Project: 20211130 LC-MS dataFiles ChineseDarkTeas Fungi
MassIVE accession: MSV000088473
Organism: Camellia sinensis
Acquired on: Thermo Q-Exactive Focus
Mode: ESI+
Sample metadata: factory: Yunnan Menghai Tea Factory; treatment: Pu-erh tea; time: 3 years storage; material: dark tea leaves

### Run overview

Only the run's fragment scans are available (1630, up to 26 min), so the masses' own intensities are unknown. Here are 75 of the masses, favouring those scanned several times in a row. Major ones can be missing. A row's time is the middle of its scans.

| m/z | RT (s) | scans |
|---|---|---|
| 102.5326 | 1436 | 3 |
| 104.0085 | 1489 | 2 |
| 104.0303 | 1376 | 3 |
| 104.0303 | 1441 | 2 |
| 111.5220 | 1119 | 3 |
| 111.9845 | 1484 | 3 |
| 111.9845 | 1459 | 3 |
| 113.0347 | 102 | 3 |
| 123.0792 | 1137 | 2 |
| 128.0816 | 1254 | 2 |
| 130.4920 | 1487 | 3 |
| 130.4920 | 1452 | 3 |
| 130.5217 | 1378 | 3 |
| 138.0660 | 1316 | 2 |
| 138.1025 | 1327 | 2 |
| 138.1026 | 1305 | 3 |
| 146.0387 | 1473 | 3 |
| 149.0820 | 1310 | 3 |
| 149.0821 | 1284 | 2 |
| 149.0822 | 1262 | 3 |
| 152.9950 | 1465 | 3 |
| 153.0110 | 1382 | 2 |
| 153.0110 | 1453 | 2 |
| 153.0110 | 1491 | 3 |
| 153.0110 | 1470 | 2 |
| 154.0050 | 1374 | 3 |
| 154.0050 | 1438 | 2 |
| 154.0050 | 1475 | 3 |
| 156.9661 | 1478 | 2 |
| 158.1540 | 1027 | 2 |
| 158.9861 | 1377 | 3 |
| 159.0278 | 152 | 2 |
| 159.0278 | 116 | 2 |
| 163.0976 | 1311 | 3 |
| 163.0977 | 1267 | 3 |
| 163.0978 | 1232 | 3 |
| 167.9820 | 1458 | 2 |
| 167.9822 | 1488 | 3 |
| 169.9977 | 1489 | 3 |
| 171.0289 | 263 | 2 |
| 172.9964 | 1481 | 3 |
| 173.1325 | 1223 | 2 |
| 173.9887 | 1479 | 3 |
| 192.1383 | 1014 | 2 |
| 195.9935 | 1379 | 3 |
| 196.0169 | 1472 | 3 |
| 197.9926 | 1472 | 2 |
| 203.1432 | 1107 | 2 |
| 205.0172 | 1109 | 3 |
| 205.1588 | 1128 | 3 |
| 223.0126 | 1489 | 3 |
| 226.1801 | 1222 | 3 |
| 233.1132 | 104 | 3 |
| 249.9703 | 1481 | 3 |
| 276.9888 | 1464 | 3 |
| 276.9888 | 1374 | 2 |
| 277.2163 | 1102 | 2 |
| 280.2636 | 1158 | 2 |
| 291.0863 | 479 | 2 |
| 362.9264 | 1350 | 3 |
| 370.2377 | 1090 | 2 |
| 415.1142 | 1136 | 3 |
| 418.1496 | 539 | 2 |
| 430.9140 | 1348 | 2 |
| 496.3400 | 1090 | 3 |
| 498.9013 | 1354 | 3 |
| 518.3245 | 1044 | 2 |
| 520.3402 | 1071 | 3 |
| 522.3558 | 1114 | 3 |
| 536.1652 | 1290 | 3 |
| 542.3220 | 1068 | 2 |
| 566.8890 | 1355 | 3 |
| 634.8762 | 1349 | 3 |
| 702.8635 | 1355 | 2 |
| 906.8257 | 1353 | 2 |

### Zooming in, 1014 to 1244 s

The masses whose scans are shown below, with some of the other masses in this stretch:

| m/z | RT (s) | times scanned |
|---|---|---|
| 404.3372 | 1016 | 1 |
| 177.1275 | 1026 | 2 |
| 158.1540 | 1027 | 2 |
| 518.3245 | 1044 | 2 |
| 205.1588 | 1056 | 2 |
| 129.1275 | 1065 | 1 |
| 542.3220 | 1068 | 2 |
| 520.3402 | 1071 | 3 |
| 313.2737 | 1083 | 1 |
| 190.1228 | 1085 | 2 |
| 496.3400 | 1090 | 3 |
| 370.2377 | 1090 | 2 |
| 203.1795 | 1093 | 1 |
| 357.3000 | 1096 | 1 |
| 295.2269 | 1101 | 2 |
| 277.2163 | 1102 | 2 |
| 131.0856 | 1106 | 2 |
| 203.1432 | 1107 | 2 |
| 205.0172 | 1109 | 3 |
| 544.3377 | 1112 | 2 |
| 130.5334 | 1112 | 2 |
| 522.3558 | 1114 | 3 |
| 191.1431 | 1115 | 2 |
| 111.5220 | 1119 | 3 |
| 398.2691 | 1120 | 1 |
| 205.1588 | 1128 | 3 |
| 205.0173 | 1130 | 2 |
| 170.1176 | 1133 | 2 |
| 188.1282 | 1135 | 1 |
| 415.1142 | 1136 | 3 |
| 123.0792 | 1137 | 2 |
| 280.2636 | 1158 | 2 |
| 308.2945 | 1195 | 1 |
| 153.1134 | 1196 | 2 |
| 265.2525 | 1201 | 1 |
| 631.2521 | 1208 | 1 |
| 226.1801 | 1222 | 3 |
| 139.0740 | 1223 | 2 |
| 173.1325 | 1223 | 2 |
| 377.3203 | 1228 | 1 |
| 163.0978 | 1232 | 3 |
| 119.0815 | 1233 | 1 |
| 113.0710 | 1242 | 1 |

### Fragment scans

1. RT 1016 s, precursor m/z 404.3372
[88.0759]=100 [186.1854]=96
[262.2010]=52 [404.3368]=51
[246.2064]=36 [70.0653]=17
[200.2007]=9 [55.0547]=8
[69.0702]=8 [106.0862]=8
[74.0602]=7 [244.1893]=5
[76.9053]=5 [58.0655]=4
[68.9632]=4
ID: Level 4: C22H46NO5+.
Assigned peaks:
  404.3368 C22H46NO5+ precursor
  262.2010 C13H28NO4+
  246.2064 C13H28NO3+
  200.2007 C12H26NO+
  186.1854 C11H24NO+
  69.0702 C5H9+
  55.0547 C4H7+

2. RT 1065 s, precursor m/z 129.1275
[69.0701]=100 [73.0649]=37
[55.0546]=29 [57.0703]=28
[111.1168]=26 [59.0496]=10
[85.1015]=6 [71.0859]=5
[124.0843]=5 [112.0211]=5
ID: Ion formula C8H17O+; adduct and structure open.
Assigned peaks:
  111.1168 C8H15+ (H2O lost)
  85.1015 C6H13+ (C2H4O lost)
  73.0649 C4H9O+ (C4H8 lost)
  71.0859 C5H11+ (C3H6O lost)
  69.0701 C5H9+ (C3H8O lost)
  59.0496 C3H7O+ (C5H10 lost)
  57.0703 C4H9+ (C4H8O lost)
  55.0546 C4H7+ (C4H10O lost)

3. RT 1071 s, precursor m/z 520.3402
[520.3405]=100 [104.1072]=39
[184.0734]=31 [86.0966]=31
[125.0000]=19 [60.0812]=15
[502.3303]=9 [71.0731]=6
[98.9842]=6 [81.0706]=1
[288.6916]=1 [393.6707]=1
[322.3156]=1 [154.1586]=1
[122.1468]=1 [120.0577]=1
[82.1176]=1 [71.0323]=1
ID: Lipid: LPC 18:2 (C26H50NO7P, [M+H]+).
Assigned peaks:
  520.3405 C26H51NO7P+ precursor
  502.3303 C26H49NO6P+ (H2O lost)
  184.0734 C5H15NO4P+
  125.0000 C2H6O4P+
  104.1072 C5H14NO+
  98.9842 H4O4P+
  86.0966 C5H12N+
  60.0812 C3H10N+

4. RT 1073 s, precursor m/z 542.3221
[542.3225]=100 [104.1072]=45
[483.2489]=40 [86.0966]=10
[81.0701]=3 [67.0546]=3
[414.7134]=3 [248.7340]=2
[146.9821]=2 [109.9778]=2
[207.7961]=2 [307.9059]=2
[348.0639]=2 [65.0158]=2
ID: Appears at about the same time as scan 3, and together they fit one molecule, C26H50NO7P, as [M+H]+ there and [M+Na]+ here. So this ion is probably C26H50NNaO7P+.
Assigned peaks:
  542.3225 C26H50NNaO7P+ precursor
  483.2489 C23H41NaO7P+ (C3H9N lost)
  146.9821 C2H5NaO4P+
  104.1072 C5H14NO+
  86.0966 C5H12N+
  81.0701 C6H9+
  67.0546 C5H7+

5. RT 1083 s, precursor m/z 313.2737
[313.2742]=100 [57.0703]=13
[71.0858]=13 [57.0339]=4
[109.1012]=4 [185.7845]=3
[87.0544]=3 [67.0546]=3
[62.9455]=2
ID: Ion formula C19H37O3+; adduct and structure open. Likely class: Glycerolipids.
Assigned peaks:
  313.2742 C19H37O3+ precursor
  109.1012 C8H13+
  71.0858 C5H11+
  67.0546 C5H7+
  57.0703 C4H9+
  57.0339 C3H5O+

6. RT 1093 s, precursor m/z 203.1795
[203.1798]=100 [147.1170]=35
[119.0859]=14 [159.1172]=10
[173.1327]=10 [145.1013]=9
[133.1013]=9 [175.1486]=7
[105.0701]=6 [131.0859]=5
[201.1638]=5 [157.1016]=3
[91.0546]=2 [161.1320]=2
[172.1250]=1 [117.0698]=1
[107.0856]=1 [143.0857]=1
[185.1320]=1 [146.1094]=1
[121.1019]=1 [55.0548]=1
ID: Ion formula C15H23+; adduct and structure open.
Assigned peaks:
  203.1798 C15H23+ precursor
  175.1486 C13H19+ (C2H4 lost)
  173.1327 C13H17+ (C2H6 lost)
  161.1320 C12H17+ (C3H6 lost)
  159.1172 C12H15+ (C3H8 lost)
  147.1170 C11H15+ (C4H8 lost)
  145.1013 C11H13+ (C4H10 lost)
  133.1013 C10H13+ (C5H10 lost)
  131.0859 C10H11+ (C5H12 lost)
  119.0859 C9H11+ (C6H12 lost)
  105.0701 C8H9+ (C7H14 lost)
  91.0546 C7H7+

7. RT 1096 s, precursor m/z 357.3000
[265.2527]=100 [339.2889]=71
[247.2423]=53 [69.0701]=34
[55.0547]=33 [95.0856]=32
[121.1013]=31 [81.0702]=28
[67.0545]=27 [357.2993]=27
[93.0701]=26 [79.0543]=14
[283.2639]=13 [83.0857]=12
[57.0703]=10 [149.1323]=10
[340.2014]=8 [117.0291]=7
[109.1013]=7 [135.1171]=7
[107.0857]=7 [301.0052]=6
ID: [M+H]+ of MG 18:1, C21H40O4; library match, given at the level the spectrum supports. The chain is known only by its carbons and double bonds. (monoacylglycerol).
Assigned peaks:
  357.2993 C21H41O4+ precursor
  283.2639 C18H35O2+ (C3H6O2 lost)
  265.2527 C18H33O+ (C3H8O3 lost)
  247.2423 C18H31+
  149.1323 C11H17+
  135.1171 C10H15+
  121.1013 C9H13+
  109.1013 C8H13+
  107.0857 C8H11+
  95.0856 C7H11+
  93.0701 C7H9+
  83.0857 C6H11+
  81.0702 C6H9+
  79.0543 C6H7+
  69.0701 C5H9+
  67.0545 C5H7+
  57.0703 C4H9+
  55.0547 C4H7+

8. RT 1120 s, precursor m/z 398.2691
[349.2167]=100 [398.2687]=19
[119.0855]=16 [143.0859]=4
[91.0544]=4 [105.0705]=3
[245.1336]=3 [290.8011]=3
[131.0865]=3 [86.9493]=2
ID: Ion formula C25H36NO3+; adduct and structure open.
Assigned peaks:
  398.2687 C25H36NO3+ precursor
  349.2167 C24H29O2+
  119.0855 C9H11+

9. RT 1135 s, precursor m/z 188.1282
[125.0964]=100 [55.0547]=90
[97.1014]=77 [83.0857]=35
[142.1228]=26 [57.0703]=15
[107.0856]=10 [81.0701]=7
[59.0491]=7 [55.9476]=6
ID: C9H18NO3+; most likely C9H17NO3 as [M+H]+. No structure assigned.
Assigned peaks:
  142.1228 C8H16NO+ (CH2O2 lost)
  125.0964 C8H13O+ (CH5NO2 lost)
  107.0856 C8H11+
  97.1014 C7H13+ (C2H5NO3 lost)
  83.0857 C6H11+
  81.0701 C6H9+
  59.0491 C3H7O+
  57.0703 C4H9+
  55.0547 C4H7+

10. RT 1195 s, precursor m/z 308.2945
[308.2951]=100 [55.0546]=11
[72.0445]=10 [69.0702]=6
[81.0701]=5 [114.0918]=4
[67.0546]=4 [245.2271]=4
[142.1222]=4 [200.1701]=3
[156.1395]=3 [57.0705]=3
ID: Ion formula C20H38NO+; adduct and structure open.
Assigned peaks:
  308.2951 C20H38NO+ precursor
  245.2271 C18H29+
  156.1395 C9H18NO+
  142.1222 C8H16NO+
  114.0918 C6H12NO+
  81.0701 C6H9+
  72.0445 C3H6NO+
  69.0702 C5H9+
  67.0546 C5H7+
  57.0705 C4H9+
  55.0546 C4H7+

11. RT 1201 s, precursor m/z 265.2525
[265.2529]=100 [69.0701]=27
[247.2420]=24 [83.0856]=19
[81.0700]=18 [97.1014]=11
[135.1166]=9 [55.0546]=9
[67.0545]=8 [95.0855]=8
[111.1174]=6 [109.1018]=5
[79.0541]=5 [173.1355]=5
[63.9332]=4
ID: Ion formula C18H33O+; adduct and structure open. Likely class: Fatty Acyls.
Assigned peaks:
  265.2529 C18H33O+ precursor
  247.2420 C18H31+ (H2O lost)
  135.1166 C10H15+
  111.1174 C8H15+
  109.1018 C8H13+
  97.1014 C7H13+
  95.0855 C7H11+
  83.0856 C6H11+
  81.0700 C6H9+
  79.0541 C6H7+
  69.0701 C5H9+
  67.0545 C5H7+
  55.0546 C4H7+

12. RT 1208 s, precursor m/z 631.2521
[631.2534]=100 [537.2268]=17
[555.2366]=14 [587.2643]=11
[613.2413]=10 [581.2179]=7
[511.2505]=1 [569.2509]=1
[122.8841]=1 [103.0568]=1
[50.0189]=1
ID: Formula C29H35FN6O9 ([M+H]+), rings plus double bonds: 15. No structure assigned.
Assigned peaks:
  631.2534 C29H36FN6O9+ precursor
  613.2413 C29H34FN6O8+ (H2O lost)
  587.2643 C28H36FN6O7+ (CO2 lost)
  581.2179 C28H30FN6O7+
  555.2366 C27H32FN6O6+ (C2H4O3 lost)
  537.2268 C27H30FN6O5+ (C2H6O4 lost)

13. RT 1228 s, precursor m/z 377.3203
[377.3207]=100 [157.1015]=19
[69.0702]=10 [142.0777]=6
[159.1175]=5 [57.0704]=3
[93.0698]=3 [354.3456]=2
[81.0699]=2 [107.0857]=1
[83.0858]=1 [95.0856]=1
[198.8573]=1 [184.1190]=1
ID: Ion formula C28H41+; adduct and structure open.
Assigned peaks:
  377.3207 C28H41+ precursor
  159.1175 C12H15+
  157.1015 C12H13+
  142.0777 C11H10+•
  107.0857 C8H11+
  95.0856 C7H11+
  93.0698 C7H9+
  83.0858 C6H11+
  81.0699 C6H9+
  69.0702 C5H9+
  57.0704 C4H9+

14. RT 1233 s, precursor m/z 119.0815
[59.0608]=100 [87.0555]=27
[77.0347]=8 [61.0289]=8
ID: C4H11N2O2+; most likely C4H10N2O2 as [M+H]+. No structure assigned.
Assigned peaks:
  87.0555 C3H7N2O+ (CH4O lost)
  61.0289 C2H5O2+ (C2H6N2 lost)
  59.0608 C2H7N2+ (C2H4O2 lost)

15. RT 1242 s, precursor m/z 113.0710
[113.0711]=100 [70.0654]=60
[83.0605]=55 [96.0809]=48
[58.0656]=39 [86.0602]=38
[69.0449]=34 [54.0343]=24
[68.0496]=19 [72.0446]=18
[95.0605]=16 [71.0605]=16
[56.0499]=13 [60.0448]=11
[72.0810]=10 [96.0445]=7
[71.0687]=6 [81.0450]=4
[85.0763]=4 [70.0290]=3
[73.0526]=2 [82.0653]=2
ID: Ion formula C5H9N2O+; adduct and structure open.
Assigned peaks:
  113.0711 C5H9N2O+ precursor
  96.0445 C5H6NO+ (NH3 lost)
  95.0605 C5H7N2+ (H2O lost)
  86.0602 C4H8NO+ (HCN lost)
  85.0763 C4H9N2+ (CO lost)
  83.0605 C4H7N2+ (CH2O lost)
  81.0450 C4H5N2+ (CH4O lost)
  72.0446 C3H6NO+ (C2H3N lost)
  71.0605 C3H7N2+ (C2H2O lost)
  70.0654 C4H8N+ (HNCO lost)
  70.0290 C3H4NO+ (C2H5N lost)
  69.0449 C3H5N2+ (C2H4O lost)
  68.0496 C4H6N+ (CH3NO lost)
  60.0448 C2H6NO+ (C3H3N lost)
  58.0656 C3H8N+ (C2HNO lost)
  56.0499 C3H6N+ (C2H3NO lost)
  54.0343 C3H4N+ (C2H5NO lost)

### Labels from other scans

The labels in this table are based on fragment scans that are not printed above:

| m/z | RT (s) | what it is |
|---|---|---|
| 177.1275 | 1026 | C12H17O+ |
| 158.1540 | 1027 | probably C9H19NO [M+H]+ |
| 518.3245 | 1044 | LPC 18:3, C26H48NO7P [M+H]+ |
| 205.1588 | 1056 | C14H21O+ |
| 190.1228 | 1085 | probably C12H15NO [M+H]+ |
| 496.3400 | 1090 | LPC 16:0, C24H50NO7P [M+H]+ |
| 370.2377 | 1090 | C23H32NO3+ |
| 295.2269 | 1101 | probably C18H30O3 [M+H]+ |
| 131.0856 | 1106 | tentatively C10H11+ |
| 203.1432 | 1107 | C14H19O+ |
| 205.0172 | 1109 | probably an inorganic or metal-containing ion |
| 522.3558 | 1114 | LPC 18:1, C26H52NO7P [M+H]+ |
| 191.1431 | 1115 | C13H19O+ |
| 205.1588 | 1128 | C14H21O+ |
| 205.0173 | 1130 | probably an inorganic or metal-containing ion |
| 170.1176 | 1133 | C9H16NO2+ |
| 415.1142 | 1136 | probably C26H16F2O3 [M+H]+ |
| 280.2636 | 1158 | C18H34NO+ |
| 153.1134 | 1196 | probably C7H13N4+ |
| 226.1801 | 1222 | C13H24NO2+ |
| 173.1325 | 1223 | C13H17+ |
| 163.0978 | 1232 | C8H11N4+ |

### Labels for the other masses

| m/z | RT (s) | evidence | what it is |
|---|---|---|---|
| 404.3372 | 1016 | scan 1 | C22H46NO5+ |
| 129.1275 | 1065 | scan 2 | C8H17O+ |
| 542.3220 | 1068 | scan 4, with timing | probably [M+Na]+ of the molecule that gives 520.3402 (LPC 18:2) |
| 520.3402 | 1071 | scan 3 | LPC 18:2, C26H50NO7P [M+H]+ |
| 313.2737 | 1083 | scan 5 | C19H37O3+ |
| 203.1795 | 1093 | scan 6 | C15H23+ |
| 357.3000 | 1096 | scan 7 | putatively MG 18:1, C21H40O4 [M+H]+ |
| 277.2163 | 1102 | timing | probably [M+H-H2O]+ of the molecule that gives 295.2269 (C18H30O3) |
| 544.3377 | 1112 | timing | probably [M+Na]+ of the molecule that gives 522.3558 (LPC 18:1) |
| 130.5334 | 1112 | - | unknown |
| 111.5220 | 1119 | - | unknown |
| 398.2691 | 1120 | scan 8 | C25H36NO3+ |
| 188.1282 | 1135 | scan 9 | probably C9H17NO3 [M+H]+ |
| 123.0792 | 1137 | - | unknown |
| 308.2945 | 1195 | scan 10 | C20H38NO+ |
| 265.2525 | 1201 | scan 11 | C18H33O+ |
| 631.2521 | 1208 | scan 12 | probably C29H35FN6O9 [M+H]+ |
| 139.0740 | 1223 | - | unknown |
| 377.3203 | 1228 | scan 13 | C28H41+ |
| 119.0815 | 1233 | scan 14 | probably C4H10N2O2 [M+H]+ |
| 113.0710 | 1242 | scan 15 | C5H9N2O+ |

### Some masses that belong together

- At 1071 s, 2 masses probably come from one molecule, LPC 18:2 (C26H50NO7P): 520.3402 [M+H]+ and 542.3220 [M+Na]+.
- At 1101 s, 2 masses probably come from one molecule, C18H30O3: 295.2269 [M+H]+ and 277.2163 [M+H-H2O]+.
- At 1114 s, 2 masses probably come from one molecule, LPC 18:1 (C26H52NO7P): 522.3558 [M+H]+ and 544.3377 [M+Na]+.